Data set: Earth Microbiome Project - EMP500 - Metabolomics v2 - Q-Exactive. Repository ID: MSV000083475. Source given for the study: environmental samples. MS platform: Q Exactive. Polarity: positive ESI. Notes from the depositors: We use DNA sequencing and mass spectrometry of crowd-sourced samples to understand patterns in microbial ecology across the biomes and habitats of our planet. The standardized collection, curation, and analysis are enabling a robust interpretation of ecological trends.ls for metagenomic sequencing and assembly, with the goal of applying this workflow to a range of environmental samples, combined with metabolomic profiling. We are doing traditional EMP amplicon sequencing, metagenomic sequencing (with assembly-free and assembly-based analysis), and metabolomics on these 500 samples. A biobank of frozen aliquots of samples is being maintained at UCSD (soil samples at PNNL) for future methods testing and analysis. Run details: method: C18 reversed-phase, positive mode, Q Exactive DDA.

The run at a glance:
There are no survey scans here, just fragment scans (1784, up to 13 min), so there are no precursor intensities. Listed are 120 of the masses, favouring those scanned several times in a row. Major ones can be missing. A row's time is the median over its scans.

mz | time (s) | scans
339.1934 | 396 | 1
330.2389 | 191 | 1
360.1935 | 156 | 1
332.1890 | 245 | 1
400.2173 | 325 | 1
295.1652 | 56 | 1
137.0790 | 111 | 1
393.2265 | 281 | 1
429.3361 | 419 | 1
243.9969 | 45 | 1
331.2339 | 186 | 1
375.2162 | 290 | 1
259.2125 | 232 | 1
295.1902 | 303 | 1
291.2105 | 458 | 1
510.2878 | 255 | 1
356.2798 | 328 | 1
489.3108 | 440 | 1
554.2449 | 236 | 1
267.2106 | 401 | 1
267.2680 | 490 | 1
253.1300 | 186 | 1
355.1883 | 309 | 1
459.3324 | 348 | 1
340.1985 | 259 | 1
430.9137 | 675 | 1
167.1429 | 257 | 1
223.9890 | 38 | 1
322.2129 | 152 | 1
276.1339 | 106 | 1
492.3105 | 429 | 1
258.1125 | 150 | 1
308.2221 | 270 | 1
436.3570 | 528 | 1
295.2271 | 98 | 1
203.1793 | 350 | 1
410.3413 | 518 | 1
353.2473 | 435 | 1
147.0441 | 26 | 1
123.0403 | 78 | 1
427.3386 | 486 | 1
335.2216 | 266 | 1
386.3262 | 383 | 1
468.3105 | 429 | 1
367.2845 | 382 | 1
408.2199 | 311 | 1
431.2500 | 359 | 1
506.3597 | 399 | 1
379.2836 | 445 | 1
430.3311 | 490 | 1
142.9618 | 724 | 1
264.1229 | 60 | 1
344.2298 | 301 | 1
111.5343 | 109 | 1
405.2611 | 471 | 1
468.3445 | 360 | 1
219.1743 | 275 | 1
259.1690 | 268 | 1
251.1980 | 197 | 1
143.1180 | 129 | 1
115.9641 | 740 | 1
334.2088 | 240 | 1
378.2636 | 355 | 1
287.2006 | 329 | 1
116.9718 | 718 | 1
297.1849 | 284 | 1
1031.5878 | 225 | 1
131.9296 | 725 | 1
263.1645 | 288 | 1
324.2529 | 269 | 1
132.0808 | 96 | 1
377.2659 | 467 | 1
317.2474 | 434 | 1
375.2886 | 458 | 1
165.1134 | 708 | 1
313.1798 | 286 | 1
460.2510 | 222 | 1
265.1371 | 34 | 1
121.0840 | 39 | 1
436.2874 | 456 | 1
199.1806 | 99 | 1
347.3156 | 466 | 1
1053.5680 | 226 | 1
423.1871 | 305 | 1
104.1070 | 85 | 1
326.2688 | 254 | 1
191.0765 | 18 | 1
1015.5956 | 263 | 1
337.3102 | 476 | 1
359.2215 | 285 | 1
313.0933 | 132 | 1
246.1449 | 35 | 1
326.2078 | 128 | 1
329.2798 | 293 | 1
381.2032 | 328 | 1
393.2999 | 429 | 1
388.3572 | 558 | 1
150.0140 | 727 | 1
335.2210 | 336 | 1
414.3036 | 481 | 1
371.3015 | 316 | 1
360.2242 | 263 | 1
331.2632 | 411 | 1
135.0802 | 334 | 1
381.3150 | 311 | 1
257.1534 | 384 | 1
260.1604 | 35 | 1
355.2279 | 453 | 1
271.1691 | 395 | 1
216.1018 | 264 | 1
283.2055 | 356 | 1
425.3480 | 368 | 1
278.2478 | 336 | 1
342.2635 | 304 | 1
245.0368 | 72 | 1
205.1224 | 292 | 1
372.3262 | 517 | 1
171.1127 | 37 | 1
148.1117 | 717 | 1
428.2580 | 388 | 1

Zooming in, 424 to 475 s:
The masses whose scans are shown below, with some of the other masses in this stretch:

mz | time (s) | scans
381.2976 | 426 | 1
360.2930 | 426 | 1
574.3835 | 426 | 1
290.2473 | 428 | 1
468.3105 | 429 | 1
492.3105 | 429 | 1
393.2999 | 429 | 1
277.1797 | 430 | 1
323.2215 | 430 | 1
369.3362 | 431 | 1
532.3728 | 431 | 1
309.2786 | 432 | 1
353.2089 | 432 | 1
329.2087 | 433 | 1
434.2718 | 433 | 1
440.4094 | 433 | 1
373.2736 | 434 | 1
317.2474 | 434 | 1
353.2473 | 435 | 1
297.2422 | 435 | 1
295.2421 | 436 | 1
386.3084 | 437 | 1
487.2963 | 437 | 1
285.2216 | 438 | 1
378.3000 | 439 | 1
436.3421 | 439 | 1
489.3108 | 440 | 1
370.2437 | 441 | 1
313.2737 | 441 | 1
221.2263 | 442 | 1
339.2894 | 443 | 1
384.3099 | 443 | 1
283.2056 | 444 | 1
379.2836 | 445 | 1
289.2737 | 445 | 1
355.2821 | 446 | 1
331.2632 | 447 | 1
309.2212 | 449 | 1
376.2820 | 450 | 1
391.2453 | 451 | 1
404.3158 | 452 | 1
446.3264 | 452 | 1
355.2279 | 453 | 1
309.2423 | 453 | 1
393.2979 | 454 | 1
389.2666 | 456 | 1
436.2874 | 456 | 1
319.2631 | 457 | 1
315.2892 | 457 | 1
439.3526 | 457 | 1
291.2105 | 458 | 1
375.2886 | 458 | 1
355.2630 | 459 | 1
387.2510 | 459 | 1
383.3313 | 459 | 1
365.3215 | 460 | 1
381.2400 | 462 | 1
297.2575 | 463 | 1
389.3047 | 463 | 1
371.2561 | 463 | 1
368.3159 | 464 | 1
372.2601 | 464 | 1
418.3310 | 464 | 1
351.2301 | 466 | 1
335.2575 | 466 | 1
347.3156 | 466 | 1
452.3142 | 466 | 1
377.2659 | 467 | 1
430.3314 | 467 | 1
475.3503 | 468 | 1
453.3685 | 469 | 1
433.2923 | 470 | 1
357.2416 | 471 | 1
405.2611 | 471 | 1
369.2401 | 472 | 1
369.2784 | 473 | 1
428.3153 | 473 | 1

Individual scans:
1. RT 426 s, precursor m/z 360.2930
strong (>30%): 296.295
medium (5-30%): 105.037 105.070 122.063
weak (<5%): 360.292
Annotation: Ion C20H42NO2S+, likely [M+H]+ of C20H41NO2S; structure open.
Fragment ions:
- 105.037 = C4H9OS+
- 105.070 = C8H9+
- 122.063 = C4H12NOS+
- 296.295 = C19H38NO+ (loss of CH4OS)
- 360.292 = C20H42NO2S+ (precursor)
Candidates for C20H41NO2S [M+H]+, with the chance of each:
- CCCCCCCCCCCCCCCC(=O)NCCCS(C)=O (in silico), p=14%
- not listed, p=86%

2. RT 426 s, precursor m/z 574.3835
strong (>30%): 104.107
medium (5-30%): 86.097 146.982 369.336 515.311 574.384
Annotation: Ion C28H58NNaO7P+, likely [M+Na]+ of C28H58NO7P; structure open.
Fragment ions:
- 86.097 = C5H12N+
- 104.107 = C5H14NO+
- 146.982 = C2H5NaO4P+
- 369.336 = C23H45O3+
- 515.311 = C25H49NaO7P+ (loss of C3H9N)
- 574.384 = C28H58NNaO7P+ (precursor)

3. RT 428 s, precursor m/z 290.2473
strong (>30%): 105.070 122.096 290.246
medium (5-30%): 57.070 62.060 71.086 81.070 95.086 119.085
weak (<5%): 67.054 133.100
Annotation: Ion C19H32NO+, likely [M+H]+ of C19H31NO; structure open. Likely class: Fatty Acyls.
Fragment ions:
- 57.070 = C4H9+
- 62.060 = C2H8NO+
- 67.054 = C5H7+
- 71.086 = C5H11+
- 81.070 = C6H9+
- 95.086 = C7H11+
- 105.070 = C8H9+
- 119.085 = C9H11+
- 122.096 = C8H12N+
- 133.100 = C10H13+
- 290.246 = C19H32NO+ (precursor)
Candidates for C19H31NO [M+H]+, with the chance of each:
- N-(2-phenylethyl)undecanamide, CCCCCCCCCCC(=O)NCCc1ccccc1 (in silico), p=16%
- not listed, p=84%

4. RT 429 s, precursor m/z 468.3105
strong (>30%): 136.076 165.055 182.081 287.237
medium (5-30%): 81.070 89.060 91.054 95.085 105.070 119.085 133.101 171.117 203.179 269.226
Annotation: FA 20:4 amide of tyrosine, C29H41NO4, [M+H]+ (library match).
Fragment ions:
- 81.070 = C6H9+
- 91.054 = C7H7+
- 95.085 = C7H11+
- 105.070 = C8H9+
- 119.085 = C9H11+
- 133.101 = C10H13+
- 136.076 = C8H10NO+
- 165.055 = C9H9O3+
- 171.117 = C13H15+
- 182.081 = C9H12NO3+
- 203.179 = C15H23+
- 269.226 = C20H29+
- 287.237 = C20H31O+

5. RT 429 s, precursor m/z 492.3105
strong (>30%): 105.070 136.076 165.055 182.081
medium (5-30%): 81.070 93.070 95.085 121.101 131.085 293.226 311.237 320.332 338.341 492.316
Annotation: C31H41NO4, [M+H]+: FA 22:6 amide of tyrosine or an isomer (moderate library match).
Fragment ions:
- 81.070 = C6H9+
- 93.070 = C7H9+
- 95.085 = C7H11+
- 105.070 = C8H9+
- 121.101 = C9H13+
- 131.085 = C10H11+
- 136.076 = C8H10NO+
- 165.055 = C9H9O3+
- 182.081 = C9H12NO3+
- 492.316 = C31H42NO4+ (precursor)

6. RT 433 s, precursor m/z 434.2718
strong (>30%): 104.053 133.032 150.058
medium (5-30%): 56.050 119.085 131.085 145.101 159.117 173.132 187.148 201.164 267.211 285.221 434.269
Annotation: C25H39NO3S, seen as [M+H]+: FA 20:5 amide of methionine.
Fragment ions:
- 104.053 = C4H10NS+
- 119.085 = C9H11+
- 131.085 = C10H11+
- 133.032 = C5H9O2S+
- 145.101 = C11H13+
- 150.058 = C5H12NO2S+
- 159.117 = C12H15+
- 173.132 = C13H17+
- 187.148 = C14H19+
- 201.164 = C15H21+
- 267.211 = C20H27+
- 285.221 = C20H29O+
- 434.269 = C25H40NO3S+ (precursor)

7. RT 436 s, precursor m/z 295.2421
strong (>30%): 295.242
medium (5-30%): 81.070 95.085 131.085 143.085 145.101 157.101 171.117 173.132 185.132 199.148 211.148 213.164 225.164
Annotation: Composition C22H31+; not identified further.
Fragment ions:
- 81.070 = C6H9+
- 95.085 = C7H11+
- 131.085 = C10H11+
- 143.085 = C11H11+
- 145.101 = C11H13+
- 157.101 = C12H13+
- 171.117 = C13H15+
- 173.132 = C13H17+
- 185.132 = C14H17+
- 199.148 = C15H19+ (loss of C7H12)
- 211.148 = C16H19+ (loss of C6H12)
- 213.164 = C16H21+ (loss of C6H10)
- 225.164 = C17H21+ (loss of C5H10)
- 295.242 = C22H31+ (precursor)

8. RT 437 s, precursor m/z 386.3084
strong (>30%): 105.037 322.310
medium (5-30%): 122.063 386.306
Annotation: Ion C22H44NO2S+, likely [M+H]+ of C22H43NO2S; structure open.
Fragment ions:
- 105.037 = C4H9OS+
- 122.063 = C4H12NOS+
- 322.310 = C21H40NO+ (loss of CH4OS)
- 386.306 = C22H44NO2S+ (precursor)
Candidates for C22H43NO2S [M+H]+, with the chance of each:
- CCCCCCCCC=CCCCCCCCC(=O)NCCCS(C)=O (in silico), p=19%
- not listed, p=81%

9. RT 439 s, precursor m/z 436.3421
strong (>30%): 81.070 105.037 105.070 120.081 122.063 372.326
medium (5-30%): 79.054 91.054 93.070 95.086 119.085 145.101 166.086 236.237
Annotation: Ion C26H46NO4+, likely [M+H]+ of C26H45NO4; structure open.
Fragment ions:
- 79.054 = C6H7+
- 81.070 = C6H9+
- 91.054 = C7H7+
- 93.070 = C7H9+
- 95.086 = C7H11+
- 105.070 = C8H9+
- 119.085 = C9H11+
- 120.081 = C8H10N+
- 145.101 = C11H13+
- 166.086 = C9H12NO2+
- 236.237 = C16H30N+
- 372.326 = C25H42NO+ (loss of CH2O2 + H2O)

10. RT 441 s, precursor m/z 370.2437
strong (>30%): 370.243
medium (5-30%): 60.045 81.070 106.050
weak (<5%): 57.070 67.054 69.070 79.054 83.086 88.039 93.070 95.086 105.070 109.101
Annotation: Tentative composition C16H36NO8+. Another ion of the same compound would help confirm this.
Fragment ions:
- 57.070 = C4H9+
- 60.045 = C2H6NO+
- 67.054 = C5H7+
- 69.070 = C5H9+
- 79.054 = C6H7+
- 81.070 = C6H9+
- 83.086 = C6H11+
- 88.039 = C3H6NO2+
- 93.070 = C7H9+
- 95.086 = C7H11+
- 105.070 = C8H9+
- 106.050 = C3H8NO3+
- 109.101 = C8H13+
- 370.243 = C16H36NO8+ (precursor)

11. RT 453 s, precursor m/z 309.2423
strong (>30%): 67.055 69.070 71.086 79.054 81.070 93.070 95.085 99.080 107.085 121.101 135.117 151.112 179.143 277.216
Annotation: Probably FA 18:3;O methyl ester, C19H32O3, as [M+H]+.
Fragment ions:
- 67.055 = C5H7+
- 69.070 = C5H9+
- 71.086 = C5H11+
- 79.054 = C6H7+
- 81.070 = C6H9+
- 93.070 = C7H9+
- 95.085 = C7H11+
- 99.080 = C6H11O+
- 107.085 = C8H11+
- 121.101 = C9H13+
- 135.117 = C10H15+
- 151.112 = C10H15O+
- 179.143 = C12H19O+
- 277.216 = C18H29O2+ (loss of CH4O)

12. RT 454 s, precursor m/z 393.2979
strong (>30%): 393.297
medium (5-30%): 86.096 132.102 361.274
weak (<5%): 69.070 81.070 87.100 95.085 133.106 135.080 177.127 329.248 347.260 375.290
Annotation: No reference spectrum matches. Formula: undetermined. Small ions: 135.080 C9H11O+, 132.102 C6H14NO2+, 95.085 C7H11+, 86.096 C5H12N+, 81.070 C6H9+, 69.070 C5H9+. Possible markers: 86.096 (leucine or isoleucine immonium).

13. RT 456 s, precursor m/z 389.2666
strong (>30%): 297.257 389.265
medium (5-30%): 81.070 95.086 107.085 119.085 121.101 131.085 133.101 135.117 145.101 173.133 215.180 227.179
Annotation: Tentative composition C22H38NaO4+. Another ion of the same compound would help confirm this.
Fragment ions:
- 81.070 = C6H9+
- 95.086 = C7H11+
- 107.085 = C8H11+
- 119.085 = C9H11+
- 121.101 = C9H13+
- 131.085 = C10H11+
- 133.101 = C10H13+
- 135.117 = C10H15+
- 145.101 = C11H13+
- 173.133 = C13H17+
- 215.180 = C16H23+
- 297.257 = C22H33+
- 389.265 = C22H38NaO4+ (precursor)

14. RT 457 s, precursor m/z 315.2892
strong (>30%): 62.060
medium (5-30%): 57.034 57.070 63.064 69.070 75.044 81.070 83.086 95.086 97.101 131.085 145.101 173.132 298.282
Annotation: Tentative composition C19H39O3+. A better scan would help confirm this. Much of the strong signal is not assigned to this ion.

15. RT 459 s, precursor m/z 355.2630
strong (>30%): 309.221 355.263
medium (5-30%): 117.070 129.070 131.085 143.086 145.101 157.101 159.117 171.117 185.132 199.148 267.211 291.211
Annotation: Ion C24H35O2+, likely [M+H-H2O]+ of C24H36O3; structure open.
Fragment ions:
- 117.070 = C9H9+
- 129.070 = C10H9+
- 131.085 = C10H11+
- 143.086 = C11H11+
- 145.101 = C11H13+
- 157.101 = C12H13+
- 159.117 = C12H15+
- 171.117 = C13H15+
- 185.132 = C14H17+
- 199.148 = C15H19+
- 267.211 = C20H27+ (loss of C4H8O2)
- 291.211 = C22H27+
- 309.221 = C22H29O+ (loss of C2H6O)
- 355.263 = C24H35O2+ (precursor)

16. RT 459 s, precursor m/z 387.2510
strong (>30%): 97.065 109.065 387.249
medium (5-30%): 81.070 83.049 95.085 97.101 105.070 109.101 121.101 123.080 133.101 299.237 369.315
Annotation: Tentative composition C22H36NaO4+.
Fragment ions:
- 81.070 = C6H9+
- 83.049 = C5H7O+
- 95.085 = C7H11+
- 97.065 = C6H9O+
- 97.101 = C7H13+
- 105.070 = C8H9+
- 109.065 = C7H9O+
- 109.101 = C8H13+
- 121.101 = C9H13+
- 123.080 = C8H11O+
- 133.101 = C10H13+
- 299.237 = C21H31O+
- 387.249 = C22H36NaO4+ (precursor)

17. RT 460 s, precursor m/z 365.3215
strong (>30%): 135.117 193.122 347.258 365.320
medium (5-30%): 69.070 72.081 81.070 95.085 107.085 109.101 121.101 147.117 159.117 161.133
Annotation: Tentative composition C27H41+. A better scan would help confirm this.
Fragment ions:
- 69.070 = C5H9+
- 81.070 = C6H9+
- 95.085 = C7H11+
- 107.085 = C8H11+
- 109.101 = C8H13+
- 121.101 = C9H13+
- 135.117 = C10H15+
- 147.117 = C11H15+
- 159.117 = C12H15+
- 161.133 = C12H17+
- 365.320 = C27H41+ (precursor)

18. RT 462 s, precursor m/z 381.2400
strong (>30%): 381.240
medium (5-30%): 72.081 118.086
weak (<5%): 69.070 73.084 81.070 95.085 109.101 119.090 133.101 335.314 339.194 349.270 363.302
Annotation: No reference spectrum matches. Formula: undetermined. Losses from the precursor: C3H6 to 339.194. Small ions: 133.101 C10H13+, 118.086 C5H12NO2+, 109.101 C8H13+, 95.085 C7H11+, 81.070 C6H9+, 72.081 C4H10N+, 69.070 C5H9+.

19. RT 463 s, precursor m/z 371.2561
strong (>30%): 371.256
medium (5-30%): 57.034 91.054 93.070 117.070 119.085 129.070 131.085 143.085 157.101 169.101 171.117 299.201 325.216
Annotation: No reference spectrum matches. Ranked ion formulas (unconfirmed): C22H36NaO3+, score 0.11. Small ions: 171.117 C13H15+, 169.101 C13H13+, 157.101 C12H13+, 143.085 C11H11+, 131.085 C10H11+, 129.070 C10H9+, 119.085 C9H11+, 117.070 C9H9+, 93.070 C7H9+, 91.054 C7H7+, 57.034 C3H5O+. Possible markers: 91.054 (benzyl or tropylium).

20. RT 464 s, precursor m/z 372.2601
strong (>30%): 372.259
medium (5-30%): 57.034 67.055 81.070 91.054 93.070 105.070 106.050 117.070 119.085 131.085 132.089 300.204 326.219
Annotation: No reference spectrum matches. Formula: undetermined. Losses from the precursor: C2H6O to 326.219. Small ions: 131.085 C10H11+, 119.085 C9H11+, 117.070 C9H9+, 106.050 C3H8NO3+, 105.070 C8H9+, 93.070 C7H9+, 91.054 C7H7+, 81.070 C6H9+, 67.055 C5H7+, 57.034 C3H5O+. Possible markers: 91.054 (benzyl or tropylium).

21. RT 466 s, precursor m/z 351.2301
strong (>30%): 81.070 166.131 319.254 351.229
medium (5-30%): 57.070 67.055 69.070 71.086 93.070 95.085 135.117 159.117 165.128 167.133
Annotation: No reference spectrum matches. Formula: undetermined. Small ions: 165.128 C11H17O+, 159.117 C12H15+, 135.117 C10H15+, 95.085 C7H11+, 93.070 C7H9+, 81.070 C6H9+, 71.086 C5H11+, 69.070 C5H9+, 67.055 C5H7+, 57.070 C4H9+.

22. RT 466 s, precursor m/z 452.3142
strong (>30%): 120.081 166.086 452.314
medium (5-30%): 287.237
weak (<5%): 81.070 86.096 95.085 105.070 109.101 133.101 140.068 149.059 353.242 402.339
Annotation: Level 3: C29H41NO3 | [M+H]+ | FA 20:4 amide of phenylalanine or isomer.
Fragment ions:
- 81.070 = C6H9+
- 95.085 = C7H11+
- 105.070 = C8H9+
- 109.101 = C8H13+
- 120.081 = C8H10N+
- 133.101 = C10H13+
- 149.059 = C9H9O2+
- 166.086 = C9H12NO2+
- 287.237 = C20H31O+
- 452.314 = C29H42NO3+ (precursor)

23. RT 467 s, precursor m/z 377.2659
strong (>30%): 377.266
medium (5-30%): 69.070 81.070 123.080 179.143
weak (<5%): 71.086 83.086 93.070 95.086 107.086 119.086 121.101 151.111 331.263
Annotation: Tentative composition C21H38NaO4+.
Fragment ions:
- 69.070 = C5H9+
- 71.086 = C5H11+
- 81.070 = C6H9+
- 83.086 = C6H11+
- 93.070 = C7H9+
- 95.086 = C7H11+
- 107.086 = C8H11+
- 119.086 = C9H11+
- 121.101 = C9H13+
- 123.080 = C8H11O+
- 151.111 = C10H15O+
- 179.143 = C12H19O+
- 377.266 = C21H38NaO4+ (precursor)

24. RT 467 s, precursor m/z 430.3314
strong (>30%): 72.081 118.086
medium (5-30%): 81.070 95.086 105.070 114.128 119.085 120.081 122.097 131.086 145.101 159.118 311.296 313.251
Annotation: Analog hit: FA 20:4 amide of norvaline | [M+H]+ | delta +26.0157 | +C2H2. 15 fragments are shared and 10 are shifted. That gives C27H43NO3 ([M+H]+). The formula is firmer than the structure.
Fragment ions:
- 72.081 = C4H10N+
- 81.070 = C6H9+
- 95.086 = C7H11+
- 105.070 = C8H9+
- 118.086 = C5H12NO2+
- 119.085 = C9H11+
- 120.081 = C8H10N+
- 131.086 = C10H11+
- 145.101 = C11H13+
- 159.118 = C12H15+

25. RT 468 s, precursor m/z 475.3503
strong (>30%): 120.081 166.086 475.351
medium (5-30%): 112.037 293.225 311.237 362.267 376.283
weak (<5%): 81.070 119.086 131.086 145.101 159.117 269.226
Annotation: Ion C26H48N2NaO4+, likely [M+Na]+ of C26H48N2O4; structure open. Another ion of the same compound would help confirm this.
Fragment ions:
- 81.070 = C6H9+
- 112.037 = C3H7NNaO2+
- 119.086 = C9H11+
- 120.081 = C8H10N+
- 131.086 = C10H11+
- 145.101 = C11H13+
- 159.117 = C12H15+
- 166.086 = C9H12NO2+
- 362.267 = C20H37NNaO3+
- 376.283 = C21H39NNaO3+ (loss of C5H9NO)
- 475.351 = C26H48N2NaO4+ (precursor)

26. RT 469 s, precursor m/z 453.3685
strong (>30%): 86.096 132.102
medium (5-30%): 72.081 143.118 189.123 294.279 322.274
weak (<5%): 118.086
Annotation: Elutes with scan 25, and the two masses fit one molecule, C26H48N2O4, as [M+Na]+ there and [M+H]+ here. The ion is then C26H49N2O4+.
Fragment ions:
- 72.081 = C4H10N+
- 86.096 = C5H12N+
- 118.086 = C5H12NO2+
- 132.102 = C6H14NO2+
- 143.118 = C7H15N2O+
- 189.123 = C8H17N2O3+
- 294.279 = C19H36NO+
- 322.274 = C20H36NO2+

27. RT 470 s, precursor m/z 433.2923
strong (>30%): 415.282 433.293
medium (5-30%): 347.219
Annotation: Ion C24H42NaO5+, likely [M+Na]+ of C24H42O5; structure open.
Fragment ions:
- 347.219 = C19H32NaO4+ (loss of C5H10O)
- 415.282 = C24H40NaO4+ (loss of H2O)
- 433.293 = C24H42NaO5+ (precursor)

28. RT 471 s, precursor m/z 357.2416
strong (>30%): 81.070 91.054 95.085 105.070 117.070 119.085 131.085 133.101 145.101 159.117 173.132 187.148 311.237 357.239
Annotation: Tentative composition C23H33O3+. A better scan would help confirm this.
Fragment ions:
- 81.070 = C6H9+
- 91.054 = C7H7+
- 95.085 = C7H11+
- 105.070 = C8H9+
- 117.070 = C9H9+
- 119.085 = C9H11+
- 131.085 = C10H11+
- 133.101 = C10H13+
- 145.101 = C11H13+
- 159.117 = C12H15+
- 173.132 = C13H17+
- 187.148 = C14H19+
- 311.237 = C22H31O+ (loss of CH2O2)
- 357.239 = C23H33O3+ (precursor)

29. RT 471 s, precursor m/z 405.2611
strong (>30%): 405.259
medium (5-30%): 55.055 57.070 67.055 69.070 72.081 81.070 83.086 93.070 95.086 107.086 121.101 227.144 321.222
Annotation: Ion C22H38NaO5+, likely [M+Na]+ of C22H38O5; structure open. A better scan would help confirm this.
Fragment ions:
- 55.055 = C4H7+
- 57.070 = C4H9+
- 67.055 = C5H7+
- 69.070 = C5H9+
- 81.070 = C6H9+
- 83.086 = C6H11+
- 93.070 = C7H9+
- 95.086 = C7H11+
- 107.086 = C8H11+
- 121.101 = C9H13+
- 405.259 = C22H38NaO5+ (precursor)

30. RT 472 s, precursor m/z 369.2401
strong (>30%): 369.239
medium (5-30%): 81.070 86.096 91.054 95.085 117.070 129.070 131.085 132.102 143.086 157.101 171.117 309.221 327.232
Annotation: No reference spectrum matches. Formula: undetermined. Small ions: 171.117 C13H15+, 157.101 C12H13+, 143.086 C11H11+, 132.102 C6H14NO2+, 131.085 C10H11+, 129.070 C10H9+, 117.070 C9H9+, 95.085 C7H11+, 91.054 C7H7+, 86.096 C5H12N+, 81.070 C6H9+. Possible markers: 91.054 (benzyl or tropylium), 86.096 (leucine or isoleucine immonium).

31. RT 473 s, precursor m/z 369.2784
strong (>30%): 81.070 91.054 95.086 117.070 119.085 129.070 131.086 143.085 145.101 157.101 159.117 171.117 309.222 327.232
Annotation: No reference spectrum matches. Formula: undetermined. Losses from the precursor: C3H6 to 327.232. Small ions: 171.117 C13H15+, 159.117 C12H15+, 157.101 C12H13+, 145.101 C11H13+, 143.085 C11H11+, 131.086 C10H11+, 129.070 C10H9+, 119.085 C9H11+, 117.070 C9H9+, 95.086 C7H11+, 91.054 C7H7+, 81.070 C6H9+. Possible markers: 91.054 (benzyl or tropylium).

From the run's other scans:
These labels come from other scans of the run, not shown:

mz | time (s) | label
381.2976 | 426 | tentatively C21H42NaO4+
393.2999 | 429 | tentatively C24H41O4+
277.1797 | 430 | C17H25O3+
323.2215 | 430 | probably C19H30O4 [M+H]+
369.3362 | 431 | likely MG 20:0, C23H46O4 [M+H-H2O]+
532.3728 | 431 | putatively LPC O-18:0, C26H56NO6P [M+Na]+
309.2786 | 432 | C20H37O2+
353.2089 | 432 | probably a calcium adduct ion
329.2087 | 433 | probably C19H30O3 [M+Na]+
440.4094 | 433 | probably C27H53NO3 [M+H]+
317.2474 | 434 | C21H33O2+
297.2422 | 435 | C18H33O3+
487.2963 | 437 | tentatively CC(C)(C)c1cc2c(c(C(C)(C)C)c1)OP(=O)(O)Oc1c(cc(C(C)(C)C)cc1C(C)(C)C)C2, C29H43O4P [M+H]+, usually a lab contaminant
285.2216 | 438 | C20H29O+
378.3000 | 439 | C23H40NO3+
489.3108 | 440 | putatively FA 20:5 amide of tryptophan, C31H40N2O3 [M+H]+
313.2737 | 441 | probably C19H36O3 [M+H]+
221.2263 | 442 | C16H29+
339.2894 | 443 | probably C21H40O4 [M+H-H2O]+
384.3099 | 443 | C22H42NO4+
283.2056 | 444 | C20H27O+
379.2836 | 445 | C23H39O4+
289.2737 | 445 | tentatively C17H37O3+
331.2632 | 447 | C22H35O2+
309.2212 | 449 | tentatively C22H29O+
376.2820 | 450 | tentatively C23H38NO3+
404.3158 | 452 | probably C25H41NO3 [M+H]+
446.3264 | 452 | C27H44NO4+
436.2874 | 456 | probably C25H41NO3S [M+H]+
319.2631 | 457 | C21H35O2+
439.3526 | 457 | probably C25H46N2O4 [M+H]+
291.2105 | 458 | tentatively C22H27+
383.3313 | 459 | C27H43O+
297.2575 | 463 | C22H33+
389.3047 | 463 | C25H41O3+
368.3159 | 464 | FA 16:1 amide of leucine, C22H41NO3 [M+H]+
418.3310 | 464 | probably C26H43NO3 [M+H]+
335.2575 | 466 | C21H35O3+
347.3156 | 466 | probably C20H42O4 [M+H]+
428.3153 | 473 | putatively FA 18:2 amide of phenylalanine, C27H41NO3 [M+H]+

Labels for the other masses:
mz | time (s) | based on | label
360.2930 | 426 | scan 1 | probably C20H41NO2S [M+H]+
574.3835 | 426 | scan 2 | probably C28H58NO7P [M+Na]+
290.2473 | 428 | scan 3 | probably C19H31NO [M+H]+
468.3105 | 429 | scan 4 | putatively FA 20:4 amide of tyrosine, C29H41NO4 [M+H]+
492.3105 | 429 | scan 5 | tentatively FA 22:6 amide of tyrosine or an isomer, C31H41NO4 [M+H]+
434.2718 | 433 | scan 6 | putatively FA 20:5 amide of methionine, C25H39NO3S [M+H]+
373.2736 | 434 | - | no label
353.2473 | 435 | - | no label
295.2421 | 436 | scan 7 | C22H31+
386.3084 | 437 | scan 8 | probably C22H43NO2S [M+H]+
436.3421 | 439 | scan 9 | probably C26H45NO4 [M+H]+
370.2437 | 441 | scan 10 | tentatively C16H36NO8+
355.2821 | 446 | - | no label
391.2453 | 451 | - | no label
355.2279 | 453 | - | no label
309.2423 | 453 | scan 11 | likely FA 18:3;O methyl ester, C19H32O3 [M+H]+
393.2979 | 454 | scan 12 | no label
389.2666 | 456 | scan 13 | tentatively C22H38NaO4+
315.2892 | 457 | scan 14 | tentatively C19H39O3+ (the spectrum may be mixed)
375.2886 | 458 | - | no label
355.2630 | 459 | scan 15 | probably C24H36O3 [M+H-H2O]+
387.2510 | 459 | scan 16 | tentatively C22H36NaO4+
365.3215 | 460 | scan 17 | tentatively C27H41+
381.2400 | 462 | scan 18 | no label
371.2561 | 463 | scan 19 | no label
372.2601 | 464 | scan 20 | no label
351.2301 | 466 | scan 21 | no label
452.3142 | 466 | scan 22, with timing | tentatively FA 20:4 amide of phenylalanine or an isomer, C29H41NO3 [M+H]+, though it may just be [M+Na]+ of the molecule that gives 430.3314 (C27H43NO3)
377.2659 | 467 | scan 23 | tentatively C21H38NaO4+
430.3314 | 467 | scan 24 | probably C27H43NO3 [M+H]+
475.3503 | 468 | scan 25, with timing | probably [M+Na]+ of the molecule that gives 453.3685 (C26H48N2O4)
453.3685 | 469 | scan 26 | probably C26H48N2O4 [M+H]+
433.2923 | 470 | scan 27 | probably C24H42O5 [M+Na]+
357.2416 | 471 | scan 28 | tentatively C23H33O3+
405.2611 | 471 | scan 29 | probably C22H38O5 [M+Na]+
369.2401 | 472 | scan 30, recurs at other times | no label (perhaps background, or a peak's tail)
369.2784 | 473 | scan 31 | no label

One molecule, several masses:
- At 469 s, 2 masses probably come from one molecule, C26H48N2O4: 453.3685 [M+H]+ and 475.3503 [M+Na]+.